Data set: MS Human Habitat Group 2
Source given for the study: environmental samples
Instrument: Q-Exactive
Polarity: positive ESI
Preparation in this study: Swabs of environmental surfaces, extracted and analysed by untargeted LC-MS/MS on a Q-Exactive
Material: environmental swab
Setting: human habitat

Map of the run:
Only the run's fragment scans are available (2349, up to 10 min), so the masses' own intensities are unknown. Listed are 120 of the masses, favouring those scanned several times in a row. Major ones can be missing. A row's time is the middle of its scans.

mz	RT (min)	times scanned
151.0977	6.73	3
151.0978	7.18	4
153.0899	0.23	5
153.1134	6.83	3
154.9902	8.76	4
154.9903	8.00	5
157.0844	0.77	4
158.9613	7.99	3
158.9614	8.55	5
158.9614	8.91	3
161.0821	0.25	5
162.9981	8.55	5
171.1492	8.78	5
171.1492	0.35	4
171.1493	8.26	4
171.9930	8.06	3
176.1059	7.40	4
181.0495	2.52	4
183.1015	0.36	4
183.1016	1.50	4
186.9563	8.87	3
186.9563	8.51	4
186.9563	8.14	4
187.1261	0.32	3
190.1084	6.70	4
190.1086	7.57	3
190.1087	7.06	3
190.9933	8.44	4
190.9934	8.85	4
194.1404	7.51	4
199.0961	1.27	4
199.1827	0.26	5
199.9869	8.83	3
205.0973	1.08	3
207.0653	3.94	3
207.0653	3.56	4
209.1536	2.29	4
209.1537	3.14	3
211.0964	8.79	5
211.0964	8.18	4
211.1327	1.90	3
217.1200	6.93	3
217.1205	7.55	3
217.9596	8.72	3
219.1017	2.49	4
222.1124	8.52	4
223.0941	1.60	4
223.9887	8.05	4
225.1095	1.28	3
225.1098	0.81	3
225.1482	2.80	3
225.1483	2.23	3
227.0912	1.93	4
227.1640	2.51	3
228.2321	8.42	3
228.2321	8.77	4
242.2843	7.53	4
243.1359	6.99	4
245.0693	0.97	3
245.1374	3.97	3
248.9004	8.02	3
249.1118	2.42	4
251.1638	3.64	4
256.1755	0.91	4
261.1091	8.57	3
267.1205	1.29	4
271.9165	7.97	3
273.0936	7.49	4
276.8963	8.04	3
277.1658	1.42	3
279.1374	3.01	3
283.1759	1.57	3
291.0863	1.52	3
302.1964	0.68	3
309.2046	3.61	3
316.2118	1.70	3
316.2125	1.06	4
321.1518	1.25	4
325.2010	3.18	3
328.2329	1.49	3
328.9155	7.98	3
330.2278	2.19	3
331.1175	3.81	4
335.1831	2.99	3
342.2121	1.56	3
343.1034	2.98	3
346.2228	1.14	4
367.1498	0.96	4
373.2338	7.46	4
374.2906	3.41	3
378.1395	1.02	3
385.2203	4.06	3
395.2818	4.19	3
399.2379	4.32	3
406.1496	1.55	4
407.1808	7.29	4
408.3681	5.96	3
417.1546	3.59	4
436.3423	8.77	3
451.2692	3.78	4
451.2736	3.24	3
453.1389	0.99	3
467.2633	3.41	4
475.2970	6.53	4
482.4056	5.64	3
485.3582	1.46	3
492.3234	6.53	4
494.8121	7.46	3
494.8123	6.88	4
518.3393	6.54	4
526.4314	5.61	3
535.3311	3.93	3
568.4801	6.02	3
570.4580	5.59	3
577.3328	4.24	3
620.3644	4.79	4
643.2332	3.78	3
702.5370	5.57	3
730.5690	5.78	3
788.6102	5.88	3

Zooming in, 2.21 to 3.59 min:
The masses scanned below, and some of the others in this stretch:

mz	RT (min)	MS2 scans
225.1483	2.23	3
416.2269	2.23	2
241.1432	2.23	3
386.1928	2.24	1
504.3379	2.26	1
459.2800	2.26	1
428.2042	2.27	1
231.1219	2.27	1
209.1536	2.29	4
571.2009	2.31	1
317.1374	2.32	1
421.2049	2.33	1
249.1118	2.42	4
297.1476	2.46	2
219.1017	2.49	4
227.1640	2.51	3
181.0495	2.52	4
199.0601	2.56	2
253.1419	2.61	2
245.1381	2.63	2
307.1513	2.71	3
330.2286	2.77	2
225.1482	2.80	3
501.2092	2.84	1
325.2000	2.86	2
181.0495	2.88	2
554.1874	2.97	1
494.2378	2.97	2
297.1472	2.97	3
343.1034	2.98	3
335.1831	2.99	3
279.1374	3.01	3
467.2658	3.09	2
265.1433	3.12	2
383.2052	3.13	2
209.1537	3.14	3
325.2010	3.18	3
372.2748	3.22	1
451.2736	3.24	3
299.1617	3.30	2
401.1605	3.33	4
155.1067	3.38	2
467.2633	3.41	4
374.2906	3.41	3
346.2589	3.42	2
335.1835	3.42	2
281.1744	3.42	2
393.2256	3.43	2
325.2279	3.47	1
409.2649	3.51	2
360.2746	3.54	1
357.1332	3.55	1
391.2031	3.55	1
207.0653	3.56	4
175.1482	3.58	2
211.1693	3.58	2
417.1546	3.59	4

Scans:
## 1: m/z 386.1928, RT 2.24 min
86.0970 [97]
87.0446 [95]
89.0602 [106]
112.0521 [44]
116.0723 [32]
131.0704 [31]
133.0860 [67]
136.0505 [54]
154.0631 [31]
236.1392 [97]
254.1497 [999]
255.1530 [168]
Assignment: C17H28N3O7+; most likely C17H27N3O7 as [M+H]+. No structure assigned. This scan alone may not settle the call. (p = 0.71).
Peak formulas, by exact mass:
254.1497 C12H20N3O3+ (loss of C5H8O4)
236.1392 C12H18N3O2+ (loss of C5H10O5)
136.0505 C6H6N3O+
133.0860 C6H13O3+
89.0602 C4H9O2+
87.0446 C4H7O2+
86.0970 C5H12N+

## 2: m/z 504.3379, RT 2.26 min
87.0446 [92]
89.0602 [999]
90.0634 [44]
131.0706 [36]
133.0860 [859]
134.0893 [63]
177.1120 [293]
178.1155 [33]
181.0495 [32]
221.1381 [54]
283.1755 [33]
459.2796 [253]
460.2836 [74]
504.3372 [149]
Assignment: Tentatively CCOCCOCCOCCOCCOCCOCCOCCOCCOCCOCCO (C22H46O11, [M+NH4]+). (p = 0.64).
Structure candidates for C22H46O11 [M+NH4]+, most likely first:
CCOCCOCCOCCOCCOCCOCCOCCOCCOCCOCCO: 0.64
OCCOCCOCCOCCOCCCCOCCOCCOCCOCCOCCO: 0.03
not listed: 0.33
Peak formulas, by exact mass:
504.3372 C22H50NO11+ (precursor)
459.2796 C20H43O11+ (loss of C2H7N)
221.1381 C10H21O5+
177.1120 C8H17O4+
133.0860 C6H13O3+
89.0602 C4H9O2+
87.0446 C4H7O2+

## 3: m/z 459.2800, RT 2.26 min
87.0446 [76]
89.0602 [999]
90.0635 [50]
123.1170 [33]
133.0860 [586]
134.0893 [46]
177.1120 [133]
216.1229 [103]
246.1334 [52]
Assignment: [M+H]+ of C20H42O11, probably decaethylene glycol, OCCOCCOCCOCCOCCOCCOCCOCCOCCOCCO. (p = 0.90).
Structure candidates for C20H42O11 [M+H]+, most likely first:
decaethylene glycol, OCCOCCOCCOCCOCCOCCOCCOCCOCCOCCO: 0.90
not listed: 0.10
Peak formulas, by exact mass:
177.1120 C8H17O4+ from *CCOCCOCCOCCO
133.0860 C6H13O3+ from *CCOCCOCCO
89.0602 C4H9O2+ from *CCOCCO
87.0446 C4H7O2+

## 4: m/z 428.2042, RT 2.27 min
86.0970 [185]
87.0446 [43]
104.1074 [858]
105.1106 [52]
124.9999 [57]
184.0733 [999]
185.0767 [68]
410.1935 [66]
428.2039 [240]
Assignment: Likely the lipid LPC 9:1;O2 (C17H34NO9P, [M+H]+). (p = 0.77).
Peak formulas, by exact mass:
428.2039 C17H35NO9P+ (precursor)
410.1935 C17H33NO8P+ (loss of H2O)
184.0733 C5H15NO4P+
124.9999 C2H6O4P+
104.1074 C5H14NO+
87.0446 C4H7O2+
86.0970 C5H12N+

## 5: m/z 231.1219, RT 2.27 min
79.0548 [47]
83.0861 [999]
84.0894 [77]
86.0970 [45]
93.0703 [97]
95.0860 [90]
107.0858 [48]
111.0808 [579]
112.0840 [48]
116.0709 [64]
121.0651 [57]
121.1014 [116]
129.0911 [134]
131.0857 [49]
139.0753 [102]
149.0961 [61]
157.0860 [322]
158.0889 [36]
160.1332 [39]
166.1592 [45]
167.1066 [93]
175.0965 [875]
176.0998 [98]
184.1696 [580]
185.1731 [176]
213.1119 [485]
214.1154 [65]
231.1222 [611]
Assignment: C11H19O5+; most likely C11H18O5 as [M+H]+. No structure assigned. (p = 0.81).
Structure candidates for C11H18O5 [M+H]+, most likely first:
8-(oxiran-2-ylmethoxy)-8-oxooctanoic acid, O=C(O)CCCCCCC(=O)OCC1CO1: 0.23
not listed: 0.77
Peak formulas, by exact mass:
231.1222 C11H19O5+ (precursor)
213.1119 C11H17O4+ (loss of H2O)
175.0965 C8H15O4+ (loss of C3H4O)
167.1066 C10H15O2+ (loss of CH2O2 + H2O)
157.0860 C8H13O3+ (loss of C3H6O2)
149.0961 C10H13O+
139.0753 C8H11O2+ (loss of C3H8O3)
131.0857 C10H11+
129.0911 C7H13O2+ (loss of C4H6O3)
121.1014 C9H13+ (loss of C2H6O5)
121.0651 C8H9O+
111.0808 C7H11O+ (loss of C4H8O4)
107.0858 C8H11+ (loss of C3H8O5)
95.0860 C7H11+ (loss of C4H8O5)
93.0703 C7H9+ (loss of C4H10O5)
83.0861 C6H11+ (loss of C5H8O5)
79.0548 C6H7+ (loss of C5H12O5)

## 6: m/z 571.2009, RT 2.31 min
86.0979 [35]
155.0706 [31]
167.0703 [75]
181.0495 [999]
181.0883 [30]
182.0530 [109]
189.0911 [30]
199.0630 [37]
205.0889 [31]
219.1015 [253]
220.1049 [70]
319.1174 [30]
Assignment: C26H35O14+; most likely C26H34O14 as [M+H]+. No structure assigned. (p = 0.88).
Peak formulas, by exact mass:
219.1015 C13H15O3+
181.0495 C9H9O4+
167.0703 C9H11O3+

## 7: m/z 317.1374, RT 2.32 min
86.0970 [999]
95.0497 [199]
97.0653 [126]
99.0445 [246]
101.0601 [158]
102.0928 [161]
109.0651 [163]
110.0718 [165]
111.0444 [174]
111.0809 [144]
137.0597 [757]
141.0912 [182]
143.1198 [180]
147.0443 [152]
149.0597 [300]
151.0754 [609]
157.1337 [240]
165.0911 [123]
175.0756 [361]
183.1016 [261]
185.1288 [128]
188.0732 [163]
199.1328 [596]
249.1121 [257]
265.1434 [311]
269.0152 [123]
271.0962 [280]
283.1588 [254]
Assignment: Losses from the precursor: C2H6O to 271.0962. Small ions: 157.1337 C8H17N2O+, 141.0912 C8H13O2+, 111.0809 C7H11O+, 111.0444 C6H7O2+, 109.0651 C7H9O+, 101.0601 C5H9O2+, 99.0445 C5H7O2+, 97.0653 C6H9O+, 95.0497 C6H7O+, 86.0970 C5H12N+. No confident formula. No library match.

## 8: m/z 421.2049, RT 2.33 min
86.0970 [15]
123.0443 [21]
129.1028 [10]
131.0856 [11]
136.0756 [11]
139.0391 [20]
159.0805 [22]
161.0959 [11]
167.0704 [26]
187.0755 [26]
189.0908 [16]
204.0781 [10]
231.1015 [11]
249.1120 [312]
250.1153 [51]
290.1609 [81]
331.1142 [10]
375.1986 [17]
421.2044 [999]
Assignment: C17H34NaO10+; most likely C17H34O10 as [M+Na]+. No structure assigned. This ion alone may not settle the call. (p = 0.70).
Peak formulas, by exact mass:
421.2044 C17H34NaO10+ (precursor)
375.1986 C16H32NaO8+ (loss of CH2O2)
249.1120 C14H17O4+
189.0908 C12H13O2+
187.0755 C12H11O2+
167.0704 C9H11O3+
159.0805 C11H11O+
139.0391 C7H7O3+
123.0443 C7H7O2+

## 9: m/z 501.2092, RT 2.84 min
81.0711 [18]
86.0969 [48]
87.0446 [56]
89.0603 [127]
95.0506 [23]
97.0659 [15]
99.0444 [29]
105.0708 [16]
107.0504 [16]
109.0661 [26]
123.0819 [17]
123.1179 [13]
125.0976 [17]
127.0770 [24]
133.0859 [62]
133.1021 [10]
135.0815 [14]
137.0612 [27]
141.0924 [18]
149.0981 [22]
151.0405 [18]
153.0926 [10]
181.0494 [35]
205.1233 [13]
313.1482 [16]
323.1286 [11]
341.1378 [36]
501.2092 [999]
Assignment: Small ions: 133.0859 C6H13O3+, 99.0444 C5H7O2+, 89.0603 C4H9O2+, 87.0446 C4H7O2+, 86.0969 C5H12N+. No confident formula. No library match.

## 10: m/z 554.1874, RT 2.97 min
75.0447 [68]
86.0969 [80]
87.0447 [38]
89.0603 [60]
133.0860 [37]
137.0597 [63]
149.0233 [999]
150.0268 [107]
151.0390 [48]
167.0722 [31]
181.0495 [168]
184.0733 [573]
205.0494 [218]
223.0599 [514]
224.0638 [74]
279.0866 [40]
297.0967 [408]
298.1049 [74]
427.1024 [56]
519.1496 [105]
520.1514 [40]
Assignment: Losses from the precursor: H2O + NH3 to 519.1496. Candidate ion formulas, none certain: C25H32NO13+ 0.82. Assuming C25H32NO13+: assigned product ions: 519.1496 C25H27O12+, 427.1024 C22H19O9+, 297.0967 C14H17O7+, 223.0599 C11H11O5+, 205.0494 C11H9O4+, 181.0495 C9H9O4+, 151.0390 C8H7O3+, 149.0233 C8H5O3+, 137.0597 C8H9O2+, 89.0603 C4H9O2+, 75.0447 C3H7O2+. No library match.

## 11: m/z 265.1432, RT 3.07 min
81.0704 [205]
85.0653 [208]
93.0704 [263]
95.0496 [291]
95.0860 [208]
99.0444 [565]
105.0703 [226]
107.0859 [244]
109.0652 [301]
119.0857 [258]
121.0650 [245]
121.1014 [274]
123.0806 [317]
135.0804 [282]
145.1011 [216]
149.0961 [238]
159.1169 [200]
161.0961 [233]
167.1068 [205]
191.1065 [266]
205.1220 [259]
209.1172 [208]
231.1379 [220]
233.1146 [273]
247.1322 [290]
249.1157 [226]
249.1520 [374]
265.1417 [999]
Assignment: Losses from the precursor: H2O to 247.1322, C2H4O2 to 205.1220, C6H10O4 to 119.0857. Small ions: 159.1169 C12H15+, 149.0961 C10H13O+, 145.1011 C11H13+, 135.0804 C9H11O+, 121.1014 C9H13+, 121.0650 C8H9O+, 119.0857 C9H11+, 109.0652 C7H9O+, 107.0859 C8H11+, 105.0703 C8H9+, 99.0444 C5H7O2+, 95.0860 C7H11+, 95.0496 C6H7O+, 93.0704 C7H9+, 85.0653 C5H9O+, 81.0704 C6H9+. No confident formula. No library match.

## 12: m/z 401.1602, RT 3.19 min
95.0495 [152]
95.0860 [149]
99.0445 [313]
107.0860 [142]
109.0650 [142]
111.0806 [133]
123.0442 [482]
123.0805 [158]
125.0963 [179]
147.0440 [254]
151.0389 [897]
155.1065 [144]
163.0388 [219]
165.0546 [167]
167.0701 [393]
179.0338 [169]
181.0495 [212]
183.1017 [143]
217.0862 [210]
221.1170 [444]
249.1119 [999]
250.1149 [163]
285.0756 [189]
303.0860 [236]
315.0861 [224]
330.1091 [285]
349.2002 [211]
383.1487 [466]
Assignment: Tentative composition C22H25O7+. This scan alone may not settle the call. (p = 0.52).
Peak formulas, by exact mass:
383.1487 C22H23O6+ (loss of H2O)
330.1091 C18H18O6+•
315.0861 C17H15O6+ (loss of C5H10O)
303.0860 C16H15O6+ (loss of C6H10O)
285.0756 C16H13O5+ (loss of C6H12O2)
249.1119 C14H17O4+ (loss of C8H8O3)
221.1170 C13H17O3+ (loss of C9H8O4)
217.0862 C13H13O3+ (loss of C9H12O4)
183.1017 C10H15O3+
181.0495 C9H9O4+
179.0338 C9H7O4+
167.0701 C9H11O3+
165.0546 C9H9O3+
163.0388 C9H7O3+
155.1065 C9H15O2+
151.0389 C8H7O3+
147.0440 C9H7O2+
123.0442 C7H7O2+
111.0806 C7H11O+
109.0650 C7H9O+
107.0860 C8H11+
99.0445 C5H7O2+
95.0860 C7H11+
95.0495 C6H7O+

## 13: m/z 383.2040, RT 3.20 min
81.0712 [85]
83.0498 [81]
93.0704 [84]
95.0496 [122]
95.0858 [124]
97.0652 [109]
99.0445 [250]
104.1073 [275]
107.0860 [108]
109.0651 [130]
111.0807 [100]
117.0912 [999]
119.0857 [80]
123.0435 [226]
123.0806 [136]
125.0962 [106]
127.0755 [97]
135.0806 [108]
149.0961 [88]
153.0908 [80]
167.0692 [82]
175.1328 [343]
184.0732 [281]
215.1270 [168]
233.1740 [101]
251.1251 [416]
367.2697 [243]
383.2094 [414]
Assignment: Tentative composition C18H32NaO7+. The call may need more than this one scan. (p = 0.63).
Structure candidates for C18H32O7 [M+Na]+, most likely first:
Tributyl citrate, CCCCOC(=O)CC(O)(CC(=O)OCCCC)C(=O)OCCCC: 0.43
not listed: 0.57
Peak formulas, by exact mass:
251.1251 C12H20NaO4+ (loss of C6H12O3)
233.1740 C12H25O4+ (loss of C6H7NaO3)
215.1270 C11H19O4+ (loss of C7H13NaO3)
175.1328 C9H19O3+
153.0908 C9H13O2+
149.0961 C10H13O+
135.0806 C9H11O+
127.0755 C7H11O2+
123.0435 C7H7O2+
119.0857 C9H11+
117.0912 C6H13O2+
111.0807 C7H11O+
109.0651 C7H9O+
107.0860 C8H11+
99.0445 C5H7O2+
97.0652 C6H9O+
95.0858 C7H11+
95.0496 C6H7O+
93.0704 C7H9+
83.0498 C5H7O+

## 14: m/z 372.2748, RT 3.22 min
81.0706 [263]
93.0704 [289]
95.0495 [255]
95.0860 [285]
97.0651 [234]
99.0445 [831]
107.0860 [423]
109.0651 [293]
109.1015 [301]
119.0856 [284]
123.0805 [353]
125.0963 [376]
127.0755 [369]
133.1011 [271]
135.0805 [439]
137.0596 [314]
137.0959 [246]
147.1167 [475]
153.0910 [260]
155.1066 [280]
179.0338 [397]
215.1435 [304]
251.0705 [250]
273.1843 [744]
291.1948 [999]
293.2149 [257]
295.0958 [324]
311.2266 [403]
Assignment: Candidate ion formulas, none certain: C20H38NO5+ 0.75. Assuming C20H38NO5+: fragments: 291.1948 C18H27O3+, 273.1843 C18H25O2+, 155.1066 C9H15O2+, 153.0910 C9H13O2+, 147.1167 C11H15+, 137.0959 C9H13O+, 137.0596 C8H9O2+, 135.0805 C9H11O+, 133.1011 C10H13+, 127.0755 C7H11O2+, 119.0856 C9H11+, 109.1015 C8H13+, 109.0651 C7H9O+, 107.0860 C8H11+, 99.0445 C5H7O2+, 97.0651 C6H9O+, 95.0860 C7H11+, 95.0495 C6H7O+, 93.0704 C7H9+, 81.0706 C6H9+. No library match.

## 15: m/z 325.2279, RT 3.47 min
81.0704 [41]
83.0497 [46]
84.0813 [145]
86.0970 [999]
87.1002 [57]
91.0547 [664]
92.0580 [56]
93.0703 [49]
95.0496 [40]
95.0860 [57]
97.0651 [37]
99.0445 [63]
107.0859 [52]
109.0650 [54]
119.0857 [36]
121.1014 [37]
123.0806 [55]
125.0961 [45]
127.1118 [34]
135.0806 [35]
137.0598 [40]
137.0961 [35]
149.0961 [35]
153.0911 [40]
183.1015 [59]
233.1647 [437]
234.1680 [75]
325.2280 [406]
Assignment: [M]+ of C21H29N2O, probably Denatonium, CC[N+](CC)(CC(=O)Nc1c(C)cccc1C)Cc1ccccc1. (p = 0.82).
Structure candidates for C21H29N2O [M]+, most likely first:
Denatonium, CC[N+](CC)(CC(=O)Nc1c(C)cccc1C)Cc1ccccc1: 0.82
not listed: 0.18
Peak formulas, by exact mass:
325.2280 C21H29N2O+ (precursor)
233.1647 C14H21N2O+ (loss of C7H8)
109.0650 C7H9O+
107.0859 C8H11+ from *c1c(C)cccc1C
95.0860 C7H11+
93.0703 C7H9+ from *Cc1ccccc1
91.0547 C7H7+ benzyl/tropylium
86.0970 C5H12N+
84.0813 C5H10N+
83.0497 C5H7O+
81.0704 C6H9+

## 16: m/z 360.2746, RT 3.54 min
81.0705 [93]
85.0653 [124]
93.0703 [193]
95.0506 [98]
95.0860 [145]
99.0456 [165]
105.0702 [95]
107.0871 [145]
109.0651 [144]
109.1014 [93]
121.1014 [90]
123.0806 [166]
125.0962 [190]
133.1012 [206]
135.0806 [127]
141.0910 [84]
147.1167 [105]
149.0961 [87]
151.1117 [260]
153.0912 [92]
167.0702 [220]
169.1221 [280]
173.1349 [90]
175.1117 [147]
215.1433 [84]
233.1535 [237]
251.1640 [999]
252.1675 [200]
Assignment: Tentative composition C19H38NO5+. The call may need more than this one scan. (p = 0.61).
Peak formulas, by exact mass:
175.1117 C12H15O+
169.1221 C10H17O2+ (loss of C9H21NO3)
167.0702 C9H11O3+
153.0912 C9H13O2+
151.1117 C10H15O+
149.0961 C10H13O+
147.1167 C11H15+
141.0910 C8H13O2+
135.0806 C9H11O+
133.1012 C10H13+
121.1014 C9H13+
109.1014 C8H13+
109.0651 C7H9O+
105.0702 C8H9+
95.0860 C7H11+
93.0703 C7H9+
85.0653 C5H9O+
81.0705 C6H9+

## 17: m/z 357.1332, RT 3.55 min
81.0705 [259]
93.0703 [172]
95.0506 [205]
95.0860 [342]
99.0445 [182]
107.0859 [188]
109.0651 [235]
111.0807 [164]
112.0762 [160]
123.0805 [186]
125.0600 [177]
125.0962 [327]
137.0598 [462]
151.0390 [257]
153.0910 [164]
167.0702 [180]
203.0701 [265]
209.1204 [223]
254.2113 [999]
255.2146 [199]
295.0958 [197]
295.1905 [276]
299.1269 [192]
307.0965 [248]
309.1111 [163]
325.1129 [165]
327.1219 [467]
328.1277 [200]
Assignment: Composition C20H21O6+; not identified further. This scan alone may not settle the call. (p = 0.95).
Peak formulas, by exact mass:
327.1219 C19H19O5+ (loss of CH2O)
309.1111 C19H17O4+ (loss of CH4O2)
307.0965 C19H15O4+
299.1269 C18H19O4+ (loss of C2H2O2)
295.0958 C18H15O4+ (loss of C2H6O2)
203.0701 C12H11O3+ (loss of C8H10O3)
167.0702 C9H11O3+ (loss of C11H10O3)
153.0910 C9H13O2+
151.0390 C8H7O3+
137.0598 C8H9O2+
125.0600 C7H9O2+
111.0807 C7H11O+
109.0651 C7H9O+
107.0859 C8H11+
99.0445 C5H7O2+
95.0860 C7H11+
93.0703 C7H9+
81.0705 C6H9+

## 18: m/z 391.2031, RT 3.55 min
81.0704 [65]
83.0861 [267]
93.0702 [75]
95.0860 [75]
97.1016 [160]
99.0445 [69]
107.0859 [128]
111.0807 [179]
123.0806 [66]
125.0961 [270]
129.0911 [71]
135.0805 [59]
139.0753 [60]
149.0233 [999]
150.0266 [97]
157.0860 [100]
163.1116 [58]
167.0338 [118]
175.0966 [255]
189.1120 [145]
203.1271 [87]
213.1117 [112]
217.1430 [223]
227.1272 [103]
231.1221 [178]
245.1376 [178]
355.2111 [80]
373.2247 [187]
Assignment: Small ions: 157.0860 C8H13O3+, 135.0805 C9H11O+, 129.0911 C7H13O2+, 111.0807 C7H11O+, 107.0859 C8H11+, 99.0445 C5H7O2+, 97.1016 C7H13+, 95.0860 C7H11+, 93.0702 C7H9+, 83.0861 C6H11+, 81.0704 C6H9+. No confident formula. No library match.

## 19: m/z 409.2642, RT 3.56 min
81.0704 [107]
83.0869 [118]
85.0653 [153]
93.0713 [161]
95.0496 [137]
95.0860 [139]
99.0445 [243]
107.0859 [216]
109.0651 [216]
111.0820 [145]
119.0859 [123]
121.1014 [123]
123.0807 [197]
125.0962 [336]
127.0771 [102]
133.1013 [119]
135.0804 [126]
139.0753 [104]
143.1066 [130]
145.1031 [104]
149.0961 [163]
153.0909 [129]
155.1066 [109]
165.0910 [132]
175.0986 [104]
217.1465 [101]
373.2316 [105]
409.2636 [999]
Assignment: Small ions: 155.1066 C9H15O2+, 149.0961 C10H13O+, 143.1066 C8H15O2+, 135.0804 C9H11O+, 133.1013 C10H13+, 121.1014 C9H13+, 119.0859 C9H11+, 109.0651 C7H9O+, 107.0859 C8H11+, 99.0445 C5H7O2+, 95.0860 C7H11+, 95.0496 C6H7O+, 85.0653 C5H9O+, 81.0704 C6H9+. No confident formula. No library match.

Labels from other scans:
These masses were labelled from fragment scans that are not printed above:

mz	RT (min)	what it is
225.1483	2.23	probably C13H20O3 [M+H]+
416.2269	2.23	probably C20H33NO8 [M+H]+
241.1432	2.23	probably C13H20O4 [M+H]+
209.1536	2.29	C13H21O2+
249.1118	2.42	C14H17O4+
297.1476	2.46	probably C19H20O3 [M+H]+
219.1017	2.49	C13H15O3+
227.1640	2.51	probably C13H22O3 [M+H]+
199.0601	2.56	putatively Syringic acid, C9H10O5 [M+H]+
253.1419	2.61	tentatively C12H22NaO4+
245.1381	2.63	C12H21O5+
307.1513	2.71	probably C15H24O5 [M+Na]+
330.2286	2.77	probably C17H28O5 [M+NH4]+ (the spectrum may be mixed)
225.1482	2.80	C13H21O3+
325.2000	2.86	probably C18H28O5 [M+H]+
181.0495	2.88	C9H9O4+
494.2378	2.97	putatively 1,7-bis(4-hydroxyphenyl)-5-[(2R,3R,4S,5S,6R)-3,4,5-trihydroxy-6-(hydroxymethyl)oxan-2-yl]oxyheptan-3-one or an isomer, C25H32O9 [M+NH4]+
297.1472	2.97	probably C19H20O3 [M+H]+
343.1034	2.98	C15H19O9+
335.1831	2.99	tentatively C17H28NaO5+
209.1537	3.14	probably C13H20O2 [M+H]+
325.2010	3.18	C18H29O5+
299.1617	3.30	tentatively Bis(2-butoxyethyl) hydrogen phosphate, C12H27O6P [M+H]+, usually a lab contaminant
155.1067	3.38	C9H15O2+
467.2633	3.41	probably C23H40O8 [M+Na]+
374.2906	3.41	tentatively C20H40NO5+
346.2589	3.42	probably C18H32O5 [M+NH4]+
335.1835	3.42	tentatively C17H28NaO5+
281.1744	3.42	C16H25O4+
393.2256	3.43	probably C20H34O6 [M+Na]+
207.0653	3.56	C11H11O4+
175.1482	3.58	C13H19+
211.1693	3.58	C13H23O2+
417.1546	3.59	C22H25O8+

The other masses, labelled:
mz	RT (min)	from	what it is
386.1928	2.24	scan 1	probably C17H27N3O7 [M+H]+
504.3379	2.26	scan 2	tentatively CCOCCOCCOCCOCCOCCOCCOCCOCCOCCOCCO, C22H46O11 [M+NH4]+, usually a lab contaminant
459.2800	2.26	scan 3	likely decaethylene glycol, C20H42O11 [M+H]+, usually a lab contaminant
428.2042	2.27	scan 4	likely LPC 9:1;O2, C17H34NO9P [M+H]+
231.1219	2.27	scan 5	probably C11H18O5 [M+H]+
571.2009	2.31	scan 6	probably C26H34O14 [M+H]+
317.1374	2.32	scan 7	no label
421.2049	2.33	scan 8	probably C17H34O10 [M+Na]+
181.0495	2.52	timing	probably [M+H-H2O]+ of the molecule that gives 199.0601 (putatively Syringic acid)
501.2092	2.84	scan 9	no label
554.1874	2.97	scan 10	no label
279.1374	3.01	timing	probably [M+H-H2O]+ of the molecule that gives 297.1472 (C19H20O3)
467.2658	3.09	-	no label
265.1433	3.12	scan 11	no label
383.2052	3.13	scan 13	tentatively C18H32NaO7+
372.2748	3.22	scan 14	no label
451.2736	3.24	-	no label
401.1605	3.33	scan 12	tentatively C22H25O7+
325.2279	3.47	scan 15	likely Denatonium, C21H29N2O [M]+, usually a lab contaminant
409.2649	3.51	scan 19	no label
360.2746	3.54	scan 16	tentatively C19H38NO5+
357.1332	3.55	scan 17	probably C20H21O6+
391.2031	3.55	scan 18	no label

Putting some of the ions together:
- At 2.56 min, 2 masses probably come from one molecule, putatively Syringic acid (C9H10O5): 199.0601 [M+H]+ and 181.0495 [M+H-H2O]+.
- At 2.97 min, 2 masses probably come from one molecule, C19H20O3: 297.1472 [M+H]+ and 279.1374 [M+H-H2O]+.